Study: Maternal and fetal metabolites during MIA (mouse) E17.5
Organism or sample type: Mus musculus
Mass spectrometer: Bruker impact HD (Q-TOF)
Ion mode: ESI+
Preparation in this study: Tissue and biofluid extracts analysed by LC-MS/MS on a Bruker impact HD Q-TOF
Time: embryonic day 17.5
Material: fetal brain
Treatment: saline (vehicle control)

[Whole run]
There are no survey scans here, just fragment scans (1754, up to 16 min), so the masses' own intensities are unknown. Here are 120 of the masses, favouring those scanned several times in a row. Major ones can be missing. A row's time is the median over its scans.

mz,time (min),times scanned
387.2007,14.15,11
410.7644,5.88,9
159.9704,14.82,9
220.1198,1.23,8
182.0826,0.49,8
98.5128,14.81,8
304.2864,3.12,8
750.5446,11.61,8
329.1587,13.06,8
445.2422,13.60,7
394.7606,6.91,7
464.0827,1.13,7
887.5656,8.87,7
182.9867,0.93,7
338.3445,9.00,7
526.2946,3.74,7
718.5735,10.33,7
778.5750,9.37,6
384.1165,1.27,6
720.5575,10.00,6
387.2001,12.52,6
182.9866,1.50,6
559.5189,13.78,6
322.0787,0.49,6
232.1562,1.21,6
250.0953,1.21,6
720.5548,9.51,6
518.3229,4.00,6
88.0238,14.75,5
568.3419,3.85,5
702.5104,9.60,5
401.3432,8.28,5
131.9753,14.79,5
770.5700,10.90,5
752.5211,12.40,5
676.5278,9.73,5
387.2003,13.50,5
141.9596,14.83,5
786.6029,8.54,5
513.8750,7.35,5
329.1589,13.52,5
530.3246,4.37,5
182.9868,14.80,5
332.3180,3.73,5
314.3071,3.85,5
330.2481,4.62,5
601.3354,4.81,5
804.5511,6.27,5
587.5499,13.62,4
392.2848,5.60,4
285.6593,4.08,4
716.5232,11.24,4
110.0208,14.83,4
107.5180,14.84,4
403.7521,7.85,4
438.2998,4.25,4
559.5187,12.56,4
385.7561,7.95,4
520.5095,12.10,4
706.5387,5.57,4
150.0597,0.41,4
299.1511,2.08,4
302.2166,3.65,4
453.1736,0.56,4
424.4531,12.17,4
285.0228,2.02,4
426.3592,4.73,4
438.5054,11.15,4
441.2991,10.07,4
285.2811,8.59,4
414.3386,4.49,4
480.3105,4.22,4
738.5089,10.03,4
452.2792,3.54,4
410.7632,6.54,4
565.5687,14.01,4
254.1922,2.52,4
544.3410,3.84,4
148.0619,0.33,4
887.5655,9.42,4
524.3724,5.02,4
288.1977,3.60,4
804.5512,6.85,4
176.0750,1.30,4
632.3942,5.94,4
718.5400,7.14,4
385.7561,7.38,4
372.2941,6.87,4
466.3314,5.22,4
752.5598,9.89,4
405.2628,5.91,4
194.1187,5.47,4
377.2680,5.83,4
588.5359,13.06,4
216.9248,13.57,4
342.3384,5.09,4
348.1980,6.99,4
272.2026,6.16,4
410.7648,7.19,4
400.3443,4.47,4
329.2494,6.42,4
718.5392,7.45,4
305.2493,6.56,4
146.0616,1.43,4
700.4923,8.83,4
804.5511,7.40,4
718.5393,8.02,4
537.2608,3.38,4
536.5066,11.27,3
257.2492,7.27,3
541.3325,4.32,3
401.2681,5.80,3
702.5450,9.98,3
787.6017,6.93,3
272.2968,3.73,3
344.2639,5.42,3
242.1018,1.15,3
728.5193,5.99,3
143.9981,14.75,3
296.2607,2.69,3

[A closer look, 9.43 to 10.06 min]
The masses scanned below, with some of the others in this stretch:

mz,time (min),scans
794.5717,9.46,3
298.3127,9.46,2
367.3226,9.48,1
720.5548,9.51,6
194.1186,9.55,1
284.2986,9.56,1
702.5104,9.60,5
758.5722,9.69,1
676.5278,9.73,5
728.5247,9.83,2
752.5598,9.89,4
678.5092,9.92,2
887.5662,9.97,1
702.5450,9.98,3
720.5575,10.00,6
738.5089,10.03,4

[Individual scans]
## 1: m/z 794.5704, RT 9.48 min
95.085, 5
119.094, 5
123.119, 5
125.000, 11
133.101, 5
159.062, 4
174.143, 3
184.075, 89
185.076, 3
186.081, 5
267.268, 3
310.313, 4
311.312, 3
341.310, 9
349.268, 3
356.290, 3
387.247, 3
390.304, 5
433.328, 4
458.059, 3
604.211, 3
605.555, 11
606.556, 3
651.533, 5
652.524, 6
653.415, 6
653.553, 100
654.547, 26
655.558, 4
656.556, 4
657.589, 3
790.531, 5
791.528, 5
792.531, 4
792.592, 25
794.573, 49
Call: Ion formula C45H81NO8P+; adduct and structure open.

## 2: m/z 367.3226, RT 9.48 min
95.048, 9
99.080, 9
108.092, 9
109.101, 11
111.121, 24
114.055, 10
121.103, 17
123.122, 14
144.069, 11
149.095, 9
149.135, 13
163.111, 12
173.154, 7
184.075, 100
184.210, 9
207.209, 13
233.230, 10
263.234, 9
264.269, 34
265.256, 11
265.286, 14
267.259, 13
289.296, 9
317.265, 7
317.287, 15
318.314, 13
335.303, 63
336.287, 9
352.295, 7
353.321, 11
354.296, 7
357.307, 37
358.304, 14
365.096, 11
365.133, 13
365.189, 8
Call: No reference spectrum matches. Formula: undetermined. Fragments with one fitting formula: 149.135 C11H17+, 121.103 C9H13+.

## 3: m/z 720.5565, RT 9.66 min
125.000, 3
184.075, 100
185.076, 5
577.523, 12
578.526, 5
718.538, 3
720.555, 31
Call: [M+H]+ of PC 31:0, C39H78NO8P (rule-based lipid annotation).
Annotated peaks:
  720.555 C39H79NO8P+ (precursor)
  577.523 C37H69O4+
  184.075 C5H15NO4P+

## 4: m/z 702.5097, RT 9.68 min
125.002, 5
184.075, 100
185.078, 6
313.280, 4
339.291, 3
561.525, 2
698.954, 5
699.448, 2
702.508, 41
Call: Fragments are those of a phosphatidylcholine. Mass fits PC 30:2, C38H72NO8P, as [M+H]+.
Annotated peaks:
  702.508 C38H73NO8P+ (precursor)
  184.075 C5H15NO4P+
  125.002 C2H6O4P+

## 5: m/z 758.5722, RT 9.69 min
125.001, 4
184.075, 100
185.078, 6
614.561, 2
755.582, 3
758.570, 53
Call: PC 34:2, C42H80NO8P, [M+H]+; phosphatidylcholine by its class-specific fragments.
Annotated peaks:
  758.570 C42H81NO8P+ (precursor)
  184.075 C5H15NO4P+

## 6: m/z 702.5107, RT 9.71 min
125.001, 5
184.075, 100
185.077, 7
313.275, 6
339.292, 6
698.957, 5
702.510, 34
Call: Lipid: PC 30:2 (C38H72NO8P, [M+H]+). Only the total of carbons and double bonds is known.
Annotated peaks:
  702.510 C38H73NO8P+ (precursor)
  339.292 C21H39O3+
  313.275 C19H37O3+
  184.075 C5H15NO4P+
  125.001 C2H6O4P+

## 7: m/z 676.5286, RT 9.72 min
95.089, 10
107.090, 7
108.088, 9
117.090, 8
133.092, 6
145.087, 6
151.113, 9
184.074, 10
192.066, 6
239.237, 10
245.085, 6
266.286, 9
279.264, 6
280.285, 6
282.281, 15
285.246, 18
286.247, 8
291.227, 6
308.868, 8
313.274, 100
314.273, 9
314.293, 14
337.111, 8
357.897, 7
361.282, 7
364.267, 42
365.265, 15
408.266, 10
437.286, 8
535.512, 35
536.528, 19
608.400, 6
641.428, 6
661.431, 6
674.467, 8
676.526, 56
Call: Ion formula C37H75NO7P+; adduct and structure open. Class: Glycerophospholipids.
Annotated peaks:
  676.526 C37H75NO7P+ (precursor)
  535.512 C35H67O3+
  364.267 C25H34NO+
  314.273 C18H36NO3+
  313.274 C19H37O3+
  285.246 C17H33O3+
  282.281 C18H36NO+
  266.286 C18H36N+
  239.237 C16H31O+
  192.066 C10H10NO3+
  184.074 C5H15NO4P+
  151.113 C10H15O+
  145.087 C7H13O3+
  117.090 C6H13O2+

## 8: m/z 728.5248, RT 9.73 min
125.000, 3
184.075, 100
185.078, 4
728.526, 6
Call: phosphatidylcholine; PC 32:3; C40H74NO8P; [M+H]+. Sum composition; the individual chains are not resolved.
Annotated peaks:
  728.526 C40H75NO8P+ (precursor)
  184.075 C5H15NO4P+

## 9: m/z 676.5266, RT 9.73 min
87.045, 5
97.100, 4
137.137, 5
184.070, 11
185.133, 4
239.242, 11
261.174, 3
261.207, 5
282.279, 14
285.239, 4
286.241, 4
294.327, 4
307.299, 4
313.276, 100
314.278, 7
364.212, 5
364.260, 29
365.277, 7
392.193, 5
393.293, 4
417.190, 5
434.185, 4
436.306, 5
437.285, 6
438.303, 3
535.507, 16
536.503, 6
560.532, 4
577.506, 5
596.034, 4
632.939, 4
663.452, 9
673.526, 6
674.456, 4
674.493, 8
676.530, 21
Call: Ion formula C37H75NO7P+; adduct and structure open. Class: Glycerophospholipids.
Annotated peaks:
  676.530 C37H75NO7P+ (precursor)
  313.276 C19H37O3+
  282.279 C18H36NO+
  261.207 C14H29O4+
  87.045 C4H7O2+

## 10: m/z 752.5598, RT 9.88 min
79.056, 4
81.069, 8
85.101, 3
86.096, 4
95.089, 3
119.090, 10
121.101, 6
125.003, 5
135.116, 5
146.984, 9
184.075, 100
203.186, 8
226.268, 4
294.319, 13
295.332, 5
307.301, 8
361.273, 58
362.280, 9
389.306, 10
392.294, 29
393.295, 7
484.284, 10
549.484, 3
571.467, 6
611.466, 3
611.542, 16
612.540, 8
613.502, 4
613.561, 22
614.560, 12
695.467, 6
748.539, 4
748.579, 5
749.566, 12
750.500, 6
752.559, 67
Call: Ion formula C43H79NO7P+; adduct and structure open.
Annotated peaks:
  752.559 C43H79NO7P+ (precursor)
  613.561 C41H73O3+
  613.502 C36H70O5P+
  612.540 C40H70NO3+
  611.542 C41H71O3+
  484.284 C25H43NO6P+
  389.306 C25H41O3+
  361.273 C23H37O3+
  307.301 C21H39O+
  294.319 C20H40N+
  184.075 C5H15NO4P+
  146.984 C4H4O4P+
  135.116 C10H15+
  121.101 C9H13+

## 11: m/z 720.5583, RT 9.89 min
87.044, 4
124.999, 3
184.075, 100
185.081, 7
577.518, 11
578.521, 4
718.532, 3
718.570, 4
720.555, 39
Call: Lipid: PC 31:0 (C39H78NO8P, [M+H]+).
Annotated peaks:
  720.555 C39H79NO8P+ (precursor)
  185.081 C9H13O4+
  184.075 C5H15NO4P+

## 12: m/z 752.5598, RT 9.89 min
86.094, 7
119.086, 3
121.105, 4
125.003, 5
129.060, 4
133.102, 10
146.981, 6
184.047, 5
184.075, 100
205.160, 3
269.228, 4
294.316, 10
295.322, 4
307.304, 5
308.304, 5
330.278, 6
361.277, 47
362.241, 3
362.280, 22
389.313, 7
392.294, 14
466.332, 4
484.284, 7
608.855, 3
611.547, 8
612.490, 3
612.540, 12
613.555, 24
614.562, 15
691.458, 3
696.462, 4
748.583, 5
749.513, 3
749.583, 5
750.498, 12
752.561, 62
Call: Ion formula C43H79NO7P+; adduct and structure open. Class: Glycerophospholipids.
Annotated peaks:
  752.561 C43H79NO7P+ (precursor)
  612.540 C40H70NO3+
  611.547 C41H71O3+
  484.284 C25H43NO6P+
  466.332 C23H49NO6P+
  361.277 C23H37O3+
  307.304 C21H39O+
  294.316 C20H40N+
  269.228 C20H29+
  133.102 C10H13+

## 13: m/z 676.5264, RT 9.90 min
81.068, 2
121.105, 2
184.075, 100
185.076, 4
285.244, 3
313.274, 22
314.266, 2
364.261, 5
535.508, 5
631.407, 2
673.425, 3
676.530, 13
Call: Level 3: PC O-29:1 | C37H74NO7P | [M+H]+. Only the total of carbons and double bonds is known.
Annotated peaks:
  676.530 C37H75NO7P+ (precursor)
  364.261 C18H39NO4P+
  313.274 C19H37O3+
  184.075 C5H15NO4P+

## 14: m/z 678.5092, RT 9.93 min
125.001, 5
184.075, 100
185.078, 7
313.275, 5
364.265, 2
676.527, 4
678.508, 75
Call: phosphatidylcholine; PC 28:0; C36H72NO8P; [M+H]+.
Annotated peaks:
  678.508 C36H73NO8P+ (precursor)
  313.275 C19H37O3+
  184.075 C5H15NO4P+
  125.001 C2H6O4P+

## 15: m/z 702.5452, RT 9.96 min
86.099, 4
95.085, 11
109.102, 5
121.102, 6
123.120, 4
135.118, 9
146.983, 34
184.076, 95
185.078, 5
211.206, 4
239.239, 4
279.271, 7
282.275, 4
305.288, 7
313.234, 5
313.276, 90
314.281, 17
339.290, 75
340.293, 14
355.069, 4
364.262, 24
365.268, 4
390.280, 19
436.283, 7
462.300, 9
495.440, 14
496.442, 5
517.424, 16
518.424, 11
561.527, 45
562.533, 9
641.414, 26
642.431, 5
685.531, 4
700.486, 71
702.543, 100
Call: Ion formula C39H77NO7P+; adduct and structure open. Class: Glycerophospholipids.
Annotated peaks:
  702.543 C39H77NO7P+ (precursor)
  561.527 C37H69O3+
  495.440 C31H59O4+
  462.300 C23H45NO6P+
  436.283 C21H43NO6P+
  390.280 C20H41NO4P+
  364.262 C18H39NO4P+
  339.290 C21H39O3+
  313.276 C19H37O3+
  305.288 C21H37O+
  279.271 C19H35O+
  211.206 C14H27O+
  135.118 C10H15+
  121.102 C9H13+
  109.102 C8H13+

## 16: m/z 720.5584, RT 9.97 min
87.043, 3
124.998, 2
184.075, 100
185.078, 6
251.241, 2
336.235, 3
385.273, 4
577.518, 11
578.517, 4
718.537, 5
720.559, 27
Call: phosphatidylcholine; PC 31:0; C39H78NO8P; [M+H]+.
Annotated peaks:
  720.559 C39H79NO8P+ (precursor)
  578.517 C36H68NO4+
  184.075 C5H15NO4P+

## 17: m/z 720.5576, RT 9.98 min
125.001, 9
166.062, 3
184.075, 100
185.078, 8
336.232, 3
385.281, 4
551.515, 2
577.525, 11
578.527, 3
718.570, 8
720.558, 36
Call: Level 3: PC 31:0 | C39H78NO8P | [M+H]+. Sum composition; the individual chains are not resolved.
Annotated peaks:
  720.558 C39H79NO8P+ (precursor)
  577.525 C37H69O4+
  184.075 C5H15NO4P+
  125.001 C2H6O4P+

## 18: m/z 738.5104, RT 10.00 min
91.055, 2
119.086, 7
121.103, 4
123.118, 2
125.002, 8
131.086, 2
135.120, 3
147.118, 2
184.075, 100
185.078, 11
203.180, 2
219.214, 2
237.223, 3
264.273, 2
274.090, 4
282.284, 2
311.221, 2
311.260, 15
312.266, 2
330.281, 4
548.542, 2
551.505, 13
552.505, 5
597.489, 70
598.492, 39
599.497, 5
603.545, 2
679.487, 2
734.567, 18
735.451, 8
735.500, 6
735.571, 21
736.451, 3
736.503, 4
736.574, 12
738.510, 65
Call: Ion formula C41H73NO8P+; adduct and structure open. Class: Glycerophospholipids.
Annotated peaks:
  738.510 C41H73NO8P+ (precursor)
  552.505 C34H66NO4+
  551.505 C35H67O4+
  330.281 C22H36NO+
  311.260 C19H35O3+
  274.090 C18H12NO2+
  184.075 C5H15NO4P+
  125.002 C2H6O4P+
  121.103 C9H13+
  119.086 C9H11+

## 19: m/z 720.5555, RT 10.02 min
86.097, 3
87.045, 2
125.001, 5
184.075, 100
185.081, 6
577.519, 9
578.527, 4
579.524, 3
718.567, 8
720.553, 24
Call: Fragments are those of a phosphatidylcholine. Mass fits PC 31:0, C39H78NO8P, as [M+H]+.
Annotated peaks:
  720.553 C39H79NO8P+ (precursor)
  578.527 C33H73NO4P+
  184.075 C5H15NO4P+
  125.001 C2H6O4P+

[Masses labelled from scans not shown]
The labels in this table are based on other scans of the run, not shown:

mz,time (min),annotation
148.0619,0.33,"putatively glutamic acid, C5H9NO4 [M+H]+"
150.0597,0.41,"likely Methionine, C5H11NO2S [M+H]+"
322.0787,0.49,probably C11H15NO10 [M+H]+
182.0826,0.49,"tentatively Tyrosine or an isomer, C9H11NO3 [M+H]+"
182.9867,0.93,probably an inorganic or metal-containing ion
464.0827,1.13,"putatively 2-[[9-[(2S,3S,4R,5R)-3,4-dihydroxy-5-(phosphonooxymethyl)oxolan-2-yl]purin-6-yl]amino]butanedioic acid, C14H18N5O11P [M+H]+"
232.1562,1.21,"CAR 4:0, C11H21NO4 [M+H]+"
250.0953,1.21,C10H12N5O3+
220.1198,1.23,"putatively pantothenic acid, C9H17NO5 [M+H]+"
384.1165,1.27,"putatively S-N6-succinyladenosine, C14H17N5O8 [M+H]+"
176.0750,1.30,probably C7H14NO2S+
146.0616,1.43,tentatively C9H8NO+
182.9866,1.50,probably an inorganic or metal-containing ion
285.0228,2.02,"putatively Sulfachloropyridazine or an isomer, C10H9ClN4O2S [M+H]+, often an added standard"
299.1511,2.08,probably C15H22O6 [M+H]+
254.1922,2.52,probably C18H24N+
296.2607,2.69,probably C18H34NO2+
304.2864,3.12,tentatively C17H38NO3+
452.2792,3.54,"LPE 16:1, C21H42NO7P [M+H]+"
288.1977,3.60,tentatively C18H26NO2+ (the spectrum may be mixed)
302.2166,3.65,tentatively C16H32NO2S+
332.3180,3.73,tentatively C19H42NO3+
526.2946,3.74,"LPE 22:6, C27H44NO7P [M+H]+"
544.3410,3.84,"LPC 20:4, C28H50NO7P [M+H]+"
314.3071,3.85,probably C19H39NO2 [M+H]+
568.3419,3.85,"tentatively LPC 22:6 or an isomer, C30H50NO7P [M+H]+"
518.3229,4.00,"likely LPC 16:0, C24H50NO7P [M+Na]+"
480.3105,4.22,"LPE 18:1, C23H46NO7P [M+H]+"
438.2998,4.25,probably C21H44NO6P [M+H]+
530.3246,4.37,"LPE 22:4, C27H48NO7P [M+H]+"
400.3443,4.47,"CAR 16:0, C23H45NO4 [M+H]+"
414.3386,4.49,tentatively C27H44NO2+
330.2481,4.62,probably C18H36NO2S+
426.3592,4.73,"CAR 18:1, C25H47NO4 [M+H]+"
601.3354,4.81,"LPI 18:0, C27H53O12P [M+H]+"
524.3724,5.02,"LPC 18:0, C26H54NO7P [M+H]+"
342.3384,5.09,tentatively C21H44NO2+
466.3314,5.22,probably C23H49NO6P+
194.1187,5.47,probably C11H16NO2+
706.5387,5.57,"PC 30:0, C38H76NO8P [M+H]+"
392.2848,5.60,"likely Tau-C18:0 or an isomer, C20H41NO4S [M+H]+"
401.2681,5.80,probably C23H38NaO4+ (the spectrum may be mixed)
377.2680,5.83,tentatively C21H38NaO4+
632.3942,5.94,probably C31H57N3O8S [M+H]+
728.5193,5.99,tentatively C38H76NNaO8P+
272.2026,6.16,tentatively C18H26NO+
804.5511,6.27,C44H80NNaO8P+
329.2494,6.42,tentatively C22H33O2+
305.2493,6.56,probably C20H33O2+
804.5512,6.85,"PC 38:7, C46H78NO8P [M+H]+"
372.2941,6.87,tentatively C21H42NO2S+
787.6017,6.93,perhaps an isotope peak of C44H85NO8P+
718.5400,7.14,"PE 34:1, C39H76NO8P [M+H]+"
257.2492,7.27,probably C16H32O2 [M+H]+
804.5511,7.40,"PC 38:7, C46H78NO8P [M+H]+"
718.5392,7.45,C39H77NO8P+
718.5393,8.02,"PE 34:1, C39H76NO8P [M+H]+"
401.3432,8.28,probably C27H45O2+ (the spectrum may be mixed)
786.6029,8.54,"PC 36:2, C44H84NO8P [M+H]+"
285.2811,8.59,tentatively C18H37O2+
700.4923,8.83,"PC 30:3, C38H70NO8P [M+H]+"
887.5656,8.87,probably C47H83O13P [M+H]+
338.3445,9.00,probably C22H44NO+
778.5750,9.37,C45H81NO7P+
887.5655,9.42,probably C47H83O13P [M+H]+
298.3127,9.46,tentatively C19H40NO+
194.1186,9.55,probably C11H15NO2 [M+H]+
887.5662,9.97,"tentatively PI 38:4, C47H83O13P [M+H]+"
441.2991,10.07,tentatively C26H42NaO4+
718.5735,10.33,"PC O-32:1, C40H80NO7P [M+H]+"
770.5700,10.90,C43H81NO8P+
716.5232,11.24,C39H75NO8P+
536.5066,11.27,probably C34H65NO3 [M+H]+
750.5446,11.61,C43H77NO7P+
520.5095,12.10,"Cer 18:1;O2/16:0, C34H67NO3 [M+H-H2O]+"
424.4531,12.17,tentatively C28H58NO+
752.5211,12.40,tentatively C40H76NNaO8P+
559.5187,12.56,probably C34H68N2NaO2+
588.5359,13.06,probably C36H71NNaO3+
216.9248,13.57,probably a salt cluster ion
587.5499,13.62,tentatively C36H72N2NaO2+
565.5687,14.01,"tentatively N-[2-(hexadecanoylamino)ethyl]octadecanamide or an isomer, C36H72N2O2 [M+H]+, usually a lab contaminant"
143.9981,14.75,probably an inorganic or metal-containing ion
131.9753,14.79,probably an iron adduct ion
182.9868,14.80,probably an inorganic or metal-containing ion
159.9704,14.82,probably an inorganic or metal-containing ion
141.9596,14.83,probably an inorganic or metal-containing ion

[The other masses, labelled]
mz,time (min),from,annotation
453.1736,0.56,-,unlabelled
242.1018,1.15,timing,probably [M+Na]+ of the molecule that gives 220.1198 (putatively pantothenic acid)
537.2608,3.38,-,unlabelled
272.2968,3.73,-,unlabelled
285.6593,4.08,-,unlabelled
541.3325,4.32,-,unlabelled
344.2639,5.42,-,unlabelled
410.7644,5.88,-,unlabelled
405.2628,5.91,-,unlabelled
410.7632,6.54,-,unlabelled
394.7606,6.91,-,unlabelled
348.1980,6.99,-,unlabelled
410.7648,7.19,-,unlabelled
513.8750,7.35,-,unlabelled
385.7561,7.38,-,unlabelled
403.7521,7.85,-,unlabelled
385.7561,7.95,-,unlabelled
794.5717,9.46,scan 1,probably C45H81NO8P+
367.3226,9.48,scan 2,unlabelled
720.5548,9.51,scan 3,"PC 31:0, C39H78NO8P [M+H]+"
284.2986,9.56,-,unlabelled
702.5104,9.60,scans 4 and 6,"PC 30:2, C38H72NO8P [M+H]+"
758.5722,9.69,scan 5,"PC 34:2, C42H80NO8P [M+H]+"
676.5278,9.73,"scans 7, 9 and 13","PC O-29:1, C37H74NO7P [M+H]+"
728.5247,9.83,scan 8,"PC 32:3, C40H74NO8P [M+H]+"
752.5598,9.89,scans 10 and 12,C43H79NO7P+
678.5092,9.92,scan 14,"PC 28:0, C36H72NO8P [M+H]+"
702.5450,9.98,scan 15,C39H77NO7P+
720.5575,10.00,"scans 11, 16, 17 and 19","PC 31:0, C39H78NO8P [M+H]+"
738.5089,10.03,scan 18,C41H73NO8P+
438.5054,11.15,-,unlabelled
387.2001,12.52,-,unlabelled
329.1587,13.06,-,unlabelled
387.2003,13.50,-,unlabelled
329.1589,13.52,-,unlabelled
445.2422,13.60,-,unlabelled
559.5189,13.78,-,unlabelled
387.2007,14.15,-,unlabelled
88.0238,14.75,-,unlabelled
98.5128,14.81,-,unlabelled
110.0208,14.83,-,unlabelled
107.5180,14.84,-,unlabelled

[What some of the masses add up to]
- At 1.23 min, 2 masses probably come from one molecule, putatively pantothenic acid (C9H17NO5): 220.1198 [M+H]+ and 242.1018 [M+Na]+.